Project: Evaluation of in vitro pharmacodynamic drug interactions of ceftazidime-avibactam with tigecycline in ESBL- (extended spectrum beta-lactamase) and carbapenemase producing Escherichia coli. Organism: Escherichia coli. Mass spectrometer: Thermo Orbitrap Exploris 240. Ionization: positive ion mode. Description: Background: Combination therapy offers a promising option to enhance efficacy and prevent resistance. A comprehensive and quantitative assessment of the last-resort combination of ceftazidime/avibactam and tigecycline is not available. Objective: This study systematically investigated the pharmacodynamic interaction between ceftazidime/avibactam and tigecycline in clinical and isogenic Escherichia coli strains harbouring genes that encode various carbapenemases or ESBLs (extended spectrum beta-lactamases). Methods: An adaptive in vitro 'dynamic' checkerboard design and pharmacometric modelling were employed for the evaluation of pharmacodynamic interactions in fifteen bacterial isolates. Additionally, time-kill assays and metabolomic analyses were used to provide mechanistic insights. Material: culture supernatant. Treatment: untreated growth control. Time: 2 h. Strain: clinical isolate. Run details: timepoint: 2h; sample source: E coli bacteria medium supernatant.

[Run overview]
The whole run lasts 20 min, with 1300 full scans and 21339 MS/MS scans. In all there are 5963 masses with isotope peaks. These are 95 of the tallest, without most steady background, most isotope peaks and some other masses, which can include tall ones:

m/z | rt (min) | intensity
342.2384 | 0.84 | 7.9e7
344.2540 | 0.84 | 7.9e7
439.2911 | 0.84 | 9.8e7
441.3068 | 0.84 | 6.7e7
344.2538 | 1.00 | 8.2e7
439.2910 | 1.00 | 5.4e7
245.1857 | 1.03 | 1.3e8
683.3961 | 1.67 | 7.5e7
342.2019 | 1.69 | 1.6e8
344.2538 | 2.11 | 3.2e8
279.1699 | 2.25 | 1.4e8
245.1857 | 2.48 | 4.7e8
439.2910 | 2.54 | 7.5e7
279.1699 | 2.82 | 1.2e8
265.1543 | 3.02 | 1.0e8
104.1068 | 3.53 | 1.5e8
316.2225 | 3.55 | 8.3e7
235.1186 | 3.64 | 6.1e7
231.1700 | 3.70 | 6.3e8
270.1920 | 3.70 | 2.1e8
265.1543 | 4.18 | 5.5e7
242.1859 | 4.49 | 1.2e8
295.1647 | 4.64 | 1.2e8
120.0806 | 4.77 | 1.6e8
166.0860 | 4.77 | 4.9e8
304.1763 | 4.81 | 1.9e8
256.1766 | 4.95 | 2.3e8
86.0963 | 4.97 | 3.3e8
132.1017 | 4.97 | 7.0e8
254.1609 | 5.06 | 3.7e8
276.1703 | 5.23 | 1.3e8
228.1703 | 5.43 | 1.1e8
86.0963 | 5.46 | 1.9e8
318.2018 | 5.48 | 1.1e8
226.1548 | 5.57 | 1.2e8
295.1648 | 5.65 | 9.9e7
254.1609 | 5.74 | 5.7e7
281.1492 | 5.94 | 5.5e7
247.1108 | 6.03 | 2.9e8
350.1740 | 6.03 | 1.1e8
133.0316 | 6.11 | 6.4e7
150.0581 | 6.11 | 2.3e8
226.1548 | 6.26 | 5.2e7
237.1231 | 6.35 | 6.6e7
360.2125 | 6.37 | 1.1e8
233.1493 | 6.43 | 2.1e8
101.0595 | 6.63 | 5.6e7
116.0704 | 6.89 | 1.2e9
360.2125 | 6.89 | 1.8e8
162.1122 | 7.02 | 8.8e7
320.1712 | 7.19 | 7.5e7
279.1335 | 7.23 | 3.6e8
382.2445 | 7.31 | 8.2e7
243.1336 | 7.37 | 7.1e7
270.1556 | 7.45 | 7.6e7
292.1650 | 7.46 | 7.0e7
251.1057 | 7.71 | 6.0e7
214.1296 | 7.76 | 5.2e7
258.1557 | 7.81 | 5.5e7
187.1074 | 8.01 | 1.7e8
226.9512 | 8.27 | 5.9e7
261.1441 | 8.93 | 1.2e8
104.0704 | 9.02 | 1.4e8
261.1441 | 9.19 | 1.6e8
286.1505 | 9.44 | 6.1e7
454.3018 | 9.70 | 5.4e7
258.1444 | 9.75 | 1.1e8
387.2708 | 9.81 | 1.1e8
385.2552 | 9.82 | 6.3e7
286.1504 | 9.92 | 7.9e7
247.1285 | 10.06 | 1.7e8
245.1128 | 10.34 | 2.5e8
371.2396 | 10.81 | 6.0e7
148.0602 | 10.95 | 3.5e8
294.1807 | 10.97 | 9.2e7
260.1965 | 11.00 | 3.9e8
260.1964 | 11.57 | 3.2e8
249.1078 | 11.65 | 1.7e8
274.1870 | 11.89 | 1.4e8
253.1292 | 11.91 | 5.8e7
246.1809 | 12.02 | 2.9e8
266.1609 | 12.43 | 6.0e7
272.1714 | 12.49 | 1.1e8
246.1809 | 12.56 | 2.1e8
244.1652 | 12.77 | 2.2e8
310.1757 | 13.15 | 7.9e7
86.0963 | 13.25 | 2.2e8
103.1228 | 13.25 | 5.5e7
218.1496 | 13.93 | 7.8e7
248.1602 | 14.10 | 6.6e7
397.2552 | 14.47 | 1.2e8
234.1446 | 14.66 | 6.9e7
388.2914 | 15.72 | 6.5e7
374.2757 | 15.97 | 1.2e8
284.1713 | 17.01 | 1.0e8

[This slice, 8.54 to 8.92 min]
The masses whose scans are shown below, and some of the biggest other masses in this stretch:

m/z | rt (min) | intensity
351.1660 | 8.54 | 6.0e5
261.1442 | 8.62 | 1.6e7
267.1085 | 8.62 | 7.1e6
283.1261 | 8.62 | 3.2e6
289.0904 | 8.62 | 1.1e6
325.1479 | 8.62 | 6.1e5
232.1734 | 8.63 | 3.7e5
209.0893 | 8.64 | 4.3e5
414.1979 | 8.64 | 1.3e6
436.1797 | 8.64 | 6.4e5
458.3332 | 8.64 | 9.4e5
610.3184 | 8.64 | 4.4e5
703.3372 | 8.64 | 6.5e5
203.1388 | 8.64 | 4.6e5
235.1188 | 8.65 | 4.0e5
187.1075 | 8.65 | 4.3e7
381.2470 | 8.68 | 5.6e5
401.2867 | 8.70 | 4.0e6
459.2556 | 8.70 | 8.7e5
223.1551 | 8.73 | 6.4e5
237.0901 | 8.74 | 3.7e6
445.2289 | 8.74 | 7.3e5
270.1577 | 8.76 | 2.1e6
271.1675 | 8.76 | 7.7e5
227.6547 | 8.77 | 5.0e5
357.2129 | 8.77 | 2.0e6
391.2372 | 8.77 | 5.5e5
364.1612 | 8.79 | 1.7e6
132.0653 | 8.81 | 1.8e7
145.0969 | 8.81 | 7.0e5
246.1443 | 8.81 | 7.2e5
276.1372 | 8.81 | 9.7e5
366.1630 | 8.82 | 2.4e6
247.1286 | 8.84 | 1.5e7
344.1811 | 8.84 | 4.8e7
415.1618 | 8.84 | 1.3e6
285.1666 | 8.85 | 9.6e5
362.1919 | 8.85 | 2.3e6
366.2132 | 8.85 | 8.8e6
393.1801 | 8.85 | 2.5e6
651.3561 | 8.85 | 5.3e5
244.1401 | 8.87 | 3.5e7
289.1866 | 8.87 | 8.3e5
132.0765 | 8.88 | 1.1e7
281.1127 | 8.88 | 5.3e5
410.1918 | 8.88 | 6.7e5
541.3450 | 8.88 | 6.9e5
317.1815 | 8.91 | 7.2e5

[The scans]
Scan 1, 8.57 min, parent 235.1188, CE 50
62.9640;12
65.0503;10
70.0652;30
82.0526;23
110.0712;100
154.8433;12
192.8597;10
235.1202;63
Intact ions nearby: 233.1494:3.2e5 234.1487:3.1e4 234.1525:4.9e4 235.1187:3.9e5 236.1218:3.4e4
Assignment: [M+H]+ of C11H14N4O2, probably Cyclo(his-pro), O=C1C(Cc2cnc[nH]2)N=C(O)C2CCCN12. Confidence 0.82.
Structure candidates for C11H14N4O2 [M+H]+, most likely first:
Cyclo(his-pro), O=C1C(Cc2cnc[nH]2)N=C(O)C2CCCN12 0.82
other 0.18
Assigned peaks:
m/z 70.0652 C4H8N+ pyrrolinium (proline/pyrrolidine immonium)
m/z 110.0712 C5H8N3+ histidine immonium
m/z 235.1202 C11H15N4O2+ (precursor)

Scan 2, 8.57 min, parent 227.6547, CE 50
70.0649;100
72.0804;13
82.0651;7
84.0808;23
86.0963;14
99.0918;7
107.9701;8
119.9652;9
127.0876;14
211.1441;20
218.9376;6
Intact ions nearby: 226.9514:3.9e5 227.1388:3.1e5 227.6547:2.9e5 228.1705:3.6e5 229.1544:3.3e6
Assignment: No confident formula. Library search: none.

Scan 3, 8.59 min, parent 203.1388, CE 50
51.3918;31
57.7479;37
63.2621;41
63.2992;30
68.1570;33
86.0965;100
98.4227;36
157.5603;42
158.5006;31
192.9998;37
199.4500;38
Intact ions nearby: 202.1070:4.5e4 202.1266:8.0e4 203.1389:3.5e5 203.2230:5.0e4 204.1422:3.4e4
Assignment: Composition C9H19N2O3+; not identified further. A better scan would help confirm this. Some main peaks are unassigned, so the spectrum may be mixed.

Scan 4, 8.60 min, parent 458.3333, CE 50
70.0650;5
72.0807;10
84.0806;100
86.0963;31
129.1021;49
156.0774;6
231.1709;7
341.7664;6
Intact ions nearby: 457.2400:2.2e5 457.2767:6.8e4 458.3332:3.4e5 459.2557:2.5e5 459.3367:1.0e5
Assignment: Ion C22H44N5O5+, likely [M+H]+ of C22H43N5O5; structure open. Confidence 0.98. Likely class: Polypeptides.
Assigned peaks:
m/z 70.0650 C4H8N+
m/z 72.0807 C4H10N+
m/z 84.0806 C5H10N+
m/z 86.0963 C5H12N+
m/z 129.1021 C6H13N2O+
m/z 156.0774 C6H10N3O2+
m/z 231.1709 C11H23N2O3+

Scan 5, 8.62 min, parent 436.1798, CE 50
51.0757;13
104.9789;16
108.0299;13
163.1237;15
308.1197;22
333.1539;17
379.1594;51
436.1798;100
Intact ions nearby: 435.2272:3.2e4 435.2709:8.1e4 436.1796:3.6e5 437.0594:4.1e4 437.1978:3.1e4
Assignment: Ion formula probably C17H27N5NaO7+. Confidence 0.70.
Assigned peaks:
m/z 163.1237 C10H15N2+
m/z 308.1197 C9H18N5O7+
m/z 379.1594 C15H24N4NaO6+
m/z 436.1798 C17H27N5NaO7+ (precursor)

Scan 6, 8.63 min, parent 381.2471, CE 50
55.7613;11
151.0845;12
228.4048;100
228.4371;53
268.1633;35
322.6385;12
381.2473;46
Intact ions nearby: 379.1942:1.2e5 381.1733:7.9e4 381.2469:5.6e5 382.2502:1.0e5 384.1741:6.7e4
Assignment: Ion formula probably C17H34N4NaO4+. Some main peaks are unassigned, so the spectrum may be mixed.

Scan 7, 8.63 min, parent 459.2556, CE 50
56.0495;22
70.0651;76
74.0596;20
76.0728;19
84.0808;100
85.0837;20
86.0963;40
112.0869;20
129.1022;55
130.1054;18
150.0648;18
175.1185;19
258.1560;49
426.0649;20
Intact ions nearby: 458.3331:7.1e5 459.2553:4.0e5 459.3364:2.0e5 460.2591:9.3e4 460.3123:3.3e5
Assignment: Ion formula probably C22H36N4NaO5+. Another ion of the same compound would help confirm this. Confidence 0.58.
Assigned peaks:
m/z 56.0495 C3H6N+
m/z 70.0651 C4H8N+
m/z 74.0596 C3H8NO+
m/z 84.0808 C5H10N+
m/z 86.0963 C5H12N+
m/z 112.0869 C5H10N3+
m/z 129.1022 C6H13N2O+
m/z 175.1185 C6H15N4O2+

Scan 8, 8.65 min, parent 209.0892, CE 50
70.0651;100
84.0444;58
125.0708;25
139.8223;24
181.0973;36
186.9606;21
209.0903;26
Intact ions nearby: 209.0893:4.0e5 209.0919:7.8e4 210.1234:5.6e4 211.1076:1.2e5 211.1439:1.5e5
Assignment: Tentatively Alanyl-proline, CC(N)C(=O)N1CCCC1C(=O)O or a related isomer (C8H14N2O3, [M+Na]+). Confidence 0.57. Likely class: Carboxylic acids and derivatives. Another ion of the same compound would help confirm this.
Assigned peaks:
m/z 70.0651 C4H8N+
m/z 84.0444 C4H6NO+
m/z 125.0708 C6H9N2O+
m/z 209.0903 C8H14N2NaO3+ (precursor)

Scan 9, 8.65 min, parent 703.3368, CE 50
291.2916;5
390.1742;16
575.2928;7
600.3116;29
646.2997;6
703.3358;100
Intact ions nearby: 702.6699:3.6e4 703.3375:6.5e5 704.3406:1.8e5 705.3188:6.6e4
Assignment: Ion C30H48N8NaO10+, likely [M+Na]+ of C30H48N8O10; structure open. A better scan would help confirm this. Confidence 0.79.

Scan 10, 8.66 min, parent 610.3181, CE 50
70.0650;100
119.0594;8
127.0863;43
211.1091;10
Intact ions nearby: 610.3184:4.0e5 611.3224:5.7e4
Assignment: Composition C27H44N7O9+; not identified further. A better scan would help confirm this. Confidence 0.91.
Assigned peaks:
m/z 70.0650 C4H8N+
m/z 119.0594 C7H7N2+
m/z 127.0863 C6H11N2O+

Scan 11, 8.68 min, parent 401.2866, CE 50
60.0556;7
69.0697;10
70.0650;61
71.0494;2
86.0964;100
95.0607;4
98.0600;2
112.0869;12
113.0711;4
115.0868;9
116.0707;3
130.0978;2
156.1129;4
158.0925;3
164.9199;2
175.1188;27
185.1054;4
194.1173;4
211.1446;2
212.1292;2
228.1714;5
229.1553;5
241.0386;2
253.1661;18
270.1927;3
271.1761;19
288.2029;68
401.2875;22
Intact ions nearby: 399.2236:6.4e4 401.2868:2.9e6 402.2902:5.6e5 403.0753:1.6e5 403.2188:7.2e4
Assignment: isoleucylleucylarginine, CCC(C)C(N)C(=O)NC(CC(C)C)C(=O)NC(CCCN=C(N)N)C(=O)O or a close isomer (C18H36N6O4, [M+H]+). Confidence 0.94. Likely class: Polypeptides.
Assigned peaks:
m/z 69.0697 C5H9+
m/z 70.0650 C4H8N+
m/z 86.0964 C5H12N+
m/z 95.0607 C5H7N2+
m/z 112.0869 C5H10N3+
m/z 115.0868 C5H11N2O+
m/z 175.1188 C6H15N4O2+
m/z 229.1553 C11H21N2O3+
m/z 253.1661 C12H21N4O2+
m/z 271.1761 C12H23N4O3+
m/z 288.2029 C12H26N5O3+
m/z 401.2875 C18H37N6O4+ (precursor)

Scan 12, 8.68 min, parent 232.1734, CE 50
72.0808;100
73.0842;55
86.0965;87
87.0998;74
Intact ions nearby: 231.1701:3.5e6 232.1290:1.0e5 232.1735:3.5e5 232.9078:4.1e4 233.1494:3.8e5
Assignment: Tentatively ValylIsoleucine, CCC(C)C(NC(=O)C(N)C(C)C)C(=O)O or a related isomer (C11H22N2O3, [M+H]+). Confidence 0.51. Likely class: Carboxylic acids and derivatives. What was isolated is the M+1 isotope of that ion.

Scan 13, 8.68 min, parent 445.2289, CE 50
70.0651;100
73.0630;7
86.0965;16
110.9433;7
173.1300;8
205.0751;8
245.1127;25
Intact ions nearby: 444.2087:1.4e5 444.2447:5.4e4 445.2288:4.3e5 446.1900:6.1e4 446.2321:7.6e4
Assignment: Ion C19H33N4O8+, likely [M+H]+ of C19H32N4O8; structure open. Confidence 0.99. Likely class: Polypeptides.
Assigned peaks:
m/z 70.0651 C4H8N+
m/z 86.0965 C5H12N+
m/z 205.0751 C14H9N2+
m/z 245.1127 C10H17N2O5+

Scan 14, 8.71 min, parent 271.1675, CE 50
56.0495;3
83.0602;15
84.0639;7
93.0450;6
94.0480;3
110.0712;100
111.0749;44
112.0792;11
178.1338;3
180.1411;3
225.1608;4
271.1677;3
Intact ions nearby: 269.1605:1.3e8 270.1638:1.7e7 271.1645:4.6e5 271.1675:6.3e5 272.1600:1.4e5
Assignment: Low-mass fragments fit 110.0712 C5H8N3+, 93.0450 C5H5N2+, 83.0602 C4H7N2+. No confident formula. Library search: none.

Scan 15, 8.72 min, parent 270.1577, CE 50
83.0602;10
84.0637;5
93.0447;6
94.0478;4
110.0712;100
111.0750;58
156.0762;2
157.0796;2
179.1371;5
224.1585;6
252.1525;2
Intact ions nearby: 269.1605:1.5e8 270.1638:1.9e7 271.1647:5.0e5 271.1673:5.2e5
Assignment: Low-mass fragments fit 110.0712 C5H8N3+, 93.0447 C5H5N2+, 83.0602 C4H7N2+. No confident formula. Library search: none. The spectrum may be mixed.

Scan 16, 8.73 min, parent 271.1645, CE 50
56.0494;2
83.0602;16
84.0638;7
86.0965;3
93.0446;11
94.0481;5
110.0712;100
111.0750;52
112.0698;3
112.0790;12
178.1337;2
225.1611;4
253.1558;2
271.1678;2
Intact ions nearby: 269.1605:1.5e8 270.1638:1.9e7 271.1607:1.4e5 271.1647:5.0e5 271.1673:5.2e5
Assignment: Low-mass fragments fit 110.0712 C5H8N3+, 93.0446 C5H5N2+, 83.0602 C4H7N2+. No confident formula. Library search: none. The spectrum may be mixed.

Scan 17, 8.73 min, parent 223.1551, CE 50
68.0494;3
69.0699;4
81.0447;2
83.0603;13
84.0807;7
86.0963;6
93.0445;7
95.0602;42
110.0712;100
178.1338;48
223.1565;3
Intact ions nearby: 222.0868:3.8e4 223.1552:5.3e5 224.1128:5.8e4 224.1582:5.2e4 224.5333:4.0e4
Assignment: Tentatively 2-amino-N-cyclopentyl-3-(1H-imidazol-5-yl)propanamide, NC(Cc1cnc[nH]1)C(=O)NC1CCCC1 or a related isomer (C11H18N4O, [M+H]+). Confidence 0.52. Likely class: Carboxylic acids and derivatives.
Structure candidates for C11H18N4O [M+H]+, most likely first:
2-amino-N-cyclopentyl-3-(1H-imidazol-5-yl)propanamide, NC(Cc1cnc[nH]1)C(=O)NC1CCCC1 0.23
2-(cyclopentylamino)-3-(1H-imidazol-5-yl)propanamide, NC(=O)C(Cc1cnc[nH]1)NC1CCCC1 0.11
2-amino-3-(1H-imidazol-5-yl)-1-piperidin-1-ylpropan-1-one, NC(Cc1cnc[nH]1)C(=O)N1CCCCC1 0.05
other 0.61
Assigned peaks:
m/z 69.0699 C5H9+
m/z 83.0603 C4H7N2+
m/z 84.0807 C5H10N+
m/z 86.0963 C5H12N+
m/z 93.0445 C5H5N2+
m/z 95.0602 C5H7N2+
m/z 110.0712 C5H8N3+
m/z 178.1338 C10H16N3+
m/z 223.1565 C11H19N4O+ (precursor)

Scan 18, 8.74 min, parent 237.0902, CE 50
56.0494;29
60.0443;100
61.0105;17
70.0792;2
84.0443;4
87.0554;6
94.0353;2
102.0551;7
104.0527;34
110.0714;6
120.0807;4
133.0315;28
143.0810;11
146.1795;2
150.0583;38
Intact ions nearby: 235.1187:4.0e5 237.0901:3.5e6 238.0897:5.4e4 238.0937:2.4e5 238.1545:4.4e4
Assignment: Tentatively Serylmethionine, CSCCC(NC(=O)C(N)CO)C(=O)O or a related isomer (C8H16N2O4S, [M+H]+). Confidence 0.65. Likely class: Carboxylic acids and derivatives.
Assigned peaks:
m/z 56.0494 C3H6N+
m/z 60.0443 C2H6NO+
m/z 61.0105 C2H5S+
m/z 84.0443 C4H6NO+
m/z 87.0554 C3H7N2O+
m/z 102.0551 C4H8NO2+
m/z 104.0527 C4H10NS+
m/z 133.0315 C5H9O2S+
m/z 143.0810 C6H11N2O2+
m/z 150.0583 C5H12NO2S+

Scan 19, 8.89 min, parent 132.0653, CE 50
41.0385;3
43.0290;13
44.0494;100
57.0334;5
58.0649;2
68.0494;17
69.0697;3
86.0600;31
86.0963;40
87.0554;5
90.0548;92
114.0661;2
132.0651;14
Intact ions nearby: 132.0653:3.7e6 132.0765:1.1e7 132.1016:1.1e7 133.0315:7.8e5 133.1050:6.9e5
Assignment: Tentatively 4-hydroxyproline, O=C(O)C1CC(O)CN1 (C5H9NO3, [M+H]+). A better scan would help confirm this. Confidence 0.52. The spectrum may be mixed.
Structure candidates for C5H9NO3 [M+H]+, most likely first:
4-hydroxyproline, O=C(O)C1CC(O)CN1 0.52
other 0.48
Assigned peaks:
m/z 44.0494 C2H6N+
m/z 57.0334 C3H5O+
m/z 68.0494 C4H6N+
m/z 86.0600 C4H8NO+
m/z 90.0548 C3H8NO2+
m/z 132.0651 C5H10NO3+ (precursor)

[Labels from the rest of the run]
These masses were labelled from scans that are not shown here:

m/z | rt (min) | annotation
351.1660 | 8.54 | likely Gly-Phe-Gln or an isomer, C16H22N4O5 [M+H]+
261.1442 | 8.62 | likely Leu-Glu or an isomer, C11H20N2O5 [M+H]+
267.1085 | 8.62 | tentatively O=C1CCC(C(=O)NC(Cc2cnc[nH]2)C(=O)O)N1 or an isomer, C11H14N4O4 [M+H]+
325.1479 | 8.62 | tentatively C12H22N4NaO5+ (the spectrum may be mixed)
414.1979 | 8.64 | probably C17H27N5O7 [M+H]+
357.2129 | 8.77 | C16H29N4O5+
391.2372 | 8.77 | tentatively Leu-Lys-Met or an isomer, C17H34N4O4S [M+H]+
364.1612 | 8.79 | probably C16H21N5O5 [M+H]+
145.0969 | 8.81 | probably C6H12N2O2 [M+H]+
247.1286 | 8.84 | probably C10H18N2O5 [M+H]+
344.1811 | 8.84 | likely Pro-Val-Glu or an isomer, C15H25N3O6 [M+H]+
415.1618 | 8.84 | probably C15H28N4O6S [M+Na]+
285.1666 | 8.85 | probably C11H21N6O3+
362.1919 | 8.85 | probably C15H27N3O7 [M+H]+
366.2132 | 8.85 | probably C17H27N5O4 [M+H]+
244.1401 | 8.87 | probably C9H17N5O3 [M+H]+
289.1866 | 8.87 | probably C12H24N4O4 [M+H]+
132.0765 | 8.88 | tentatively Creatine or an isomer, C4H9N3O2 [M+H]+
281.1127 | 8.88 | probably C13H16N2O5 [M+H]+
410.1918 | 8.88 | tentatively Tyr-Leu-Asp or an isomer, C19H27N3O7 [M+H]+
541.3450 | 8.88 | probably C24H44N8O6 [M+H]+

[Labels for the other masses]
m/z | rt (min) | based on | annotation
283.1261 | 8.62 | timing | probably [M+Na]+ of the molecule that gives 261.1442 (likely Leu-Glu or an isomer)
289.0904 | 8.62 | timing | probably [M+Na]+ of the molecule that gives 267.1085 (tentatively O=C1CCC(C(=O)NC(Cc2cnc[nH]2)C(=O)O)N1 or an isomer)
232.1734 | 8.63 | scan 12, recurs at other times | perhaps an isotope peak of C11H23N2O3+ (perhaps background, or a peak's tail)
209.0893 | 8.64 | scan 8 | tentatively Alanyl-proline or an isomer, C8H14N2O3 [M+Na]+
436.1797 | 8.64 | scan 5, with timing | probably [M+Na]+ of the molecule that gives 414.1979 (C17H27N5O7)
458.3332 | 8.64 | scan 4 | probably C22H43N5O5 [M+H]+
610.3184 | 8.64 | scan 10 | probably C27H44N7O9+
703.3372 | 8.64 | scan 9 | probably C30H48N8O10 [M+Na]+
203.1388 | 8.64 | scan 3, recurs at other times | probably C9H19N2O3+ (the spectrum may be mixed) (perhaps background, or a peak's tail)
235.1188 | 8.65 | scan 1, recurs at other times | likely Cyclo(his-pro), C11H14N4O2 [M+H]+ (perhaps background, or a peak's tail)
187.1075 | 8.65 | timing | probably [M+H]+ of the molecule that gives 209.0893 (tentatively Alanyl-proline or an isomer)
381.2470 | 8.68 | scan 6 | tentatively C17H34N4NaO4+ (the spectrum may be mixed)
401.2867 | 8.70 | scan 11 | isoleucylleucylarginine or an isomer, C18H36N6O4 [M+H]+
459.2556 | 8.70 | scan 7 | tentatively C22H36N4NaO5+
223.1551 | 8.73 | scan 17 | tentatively 2-amino-N-cyclopentyl-3-(1H-imidazol-5-yl)propanamide or an isomer, C11H18N4O [M+H]+
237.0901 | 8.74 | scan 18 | tentatively Serylmethionine or an isomer, C8H16N2O4S [M+H]+
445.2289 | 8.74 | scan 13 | probably C19H32N4O8 [M+H]+
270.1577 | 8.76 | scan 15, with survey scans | probably an isotope peak of 269.1605
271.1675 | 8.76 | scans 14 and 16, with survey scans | probably an isotope peak of 269.1605
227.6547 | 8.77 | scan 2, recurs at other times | unknown (perhaps background, or a peak's tail)
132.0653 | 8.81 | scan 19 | tentatively 4-hydroxyproline, C5H9NO3 [M+H]+ (the spectrum may be mixed)
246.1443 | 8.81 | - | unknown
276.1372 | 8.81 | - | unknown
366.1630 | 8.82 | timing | probably [M+Na]+ of the molecule that gives 344.1811 (likely Pro-Val-Glu or an isomer)
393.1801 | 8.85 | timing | probably [M+H]+ of the molecule that gives 415.1618 (C15H28N4O6S)
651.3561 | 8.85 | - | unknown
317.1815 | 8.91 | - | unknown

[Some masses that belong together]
- At 8.62 min, 2 masses probably come from one molecule, likely Leu-Glu or an isomer (C11H20N2O5): 261.1442 [M+H]+ and 283.1261 [M+Na]+.
- At 8.62 min, 2 masses probably come from one molecule, tentatively O=C1CCC(C(=O)NC(Cc2cnc[nH]2)C(=O)O)N1 or an isomer (C11H14N4O4): 267.1085 [M+H]+ and 289.0904 [M+Na]+.
- At 8.64 min, 2 masses probably come from one molecule, tentatively Alanyl-proline or an isomer (C8H14N2O3): 209.0893 [M+Na]+ and 187.1075 [M+H]+.
- At 8.64 min, 2 masses probably come from one molecule, C17H27N5O7: 414.1979 [M+H]+ and 436.1797 [M+Na]+.
- At 8.84 min, 2 masses probably come from one molecule, likely Pro-Val-Glu or an isomer (C15H25N3O6): 344.1811 [M+H]+ and 366.1630 [M+Na]+.
- At 8.84 min, 2 masses probably come from one molecule, C15H28N4O6S: 415.1618 [M+Na]+ and 393.1801 [M+H]+.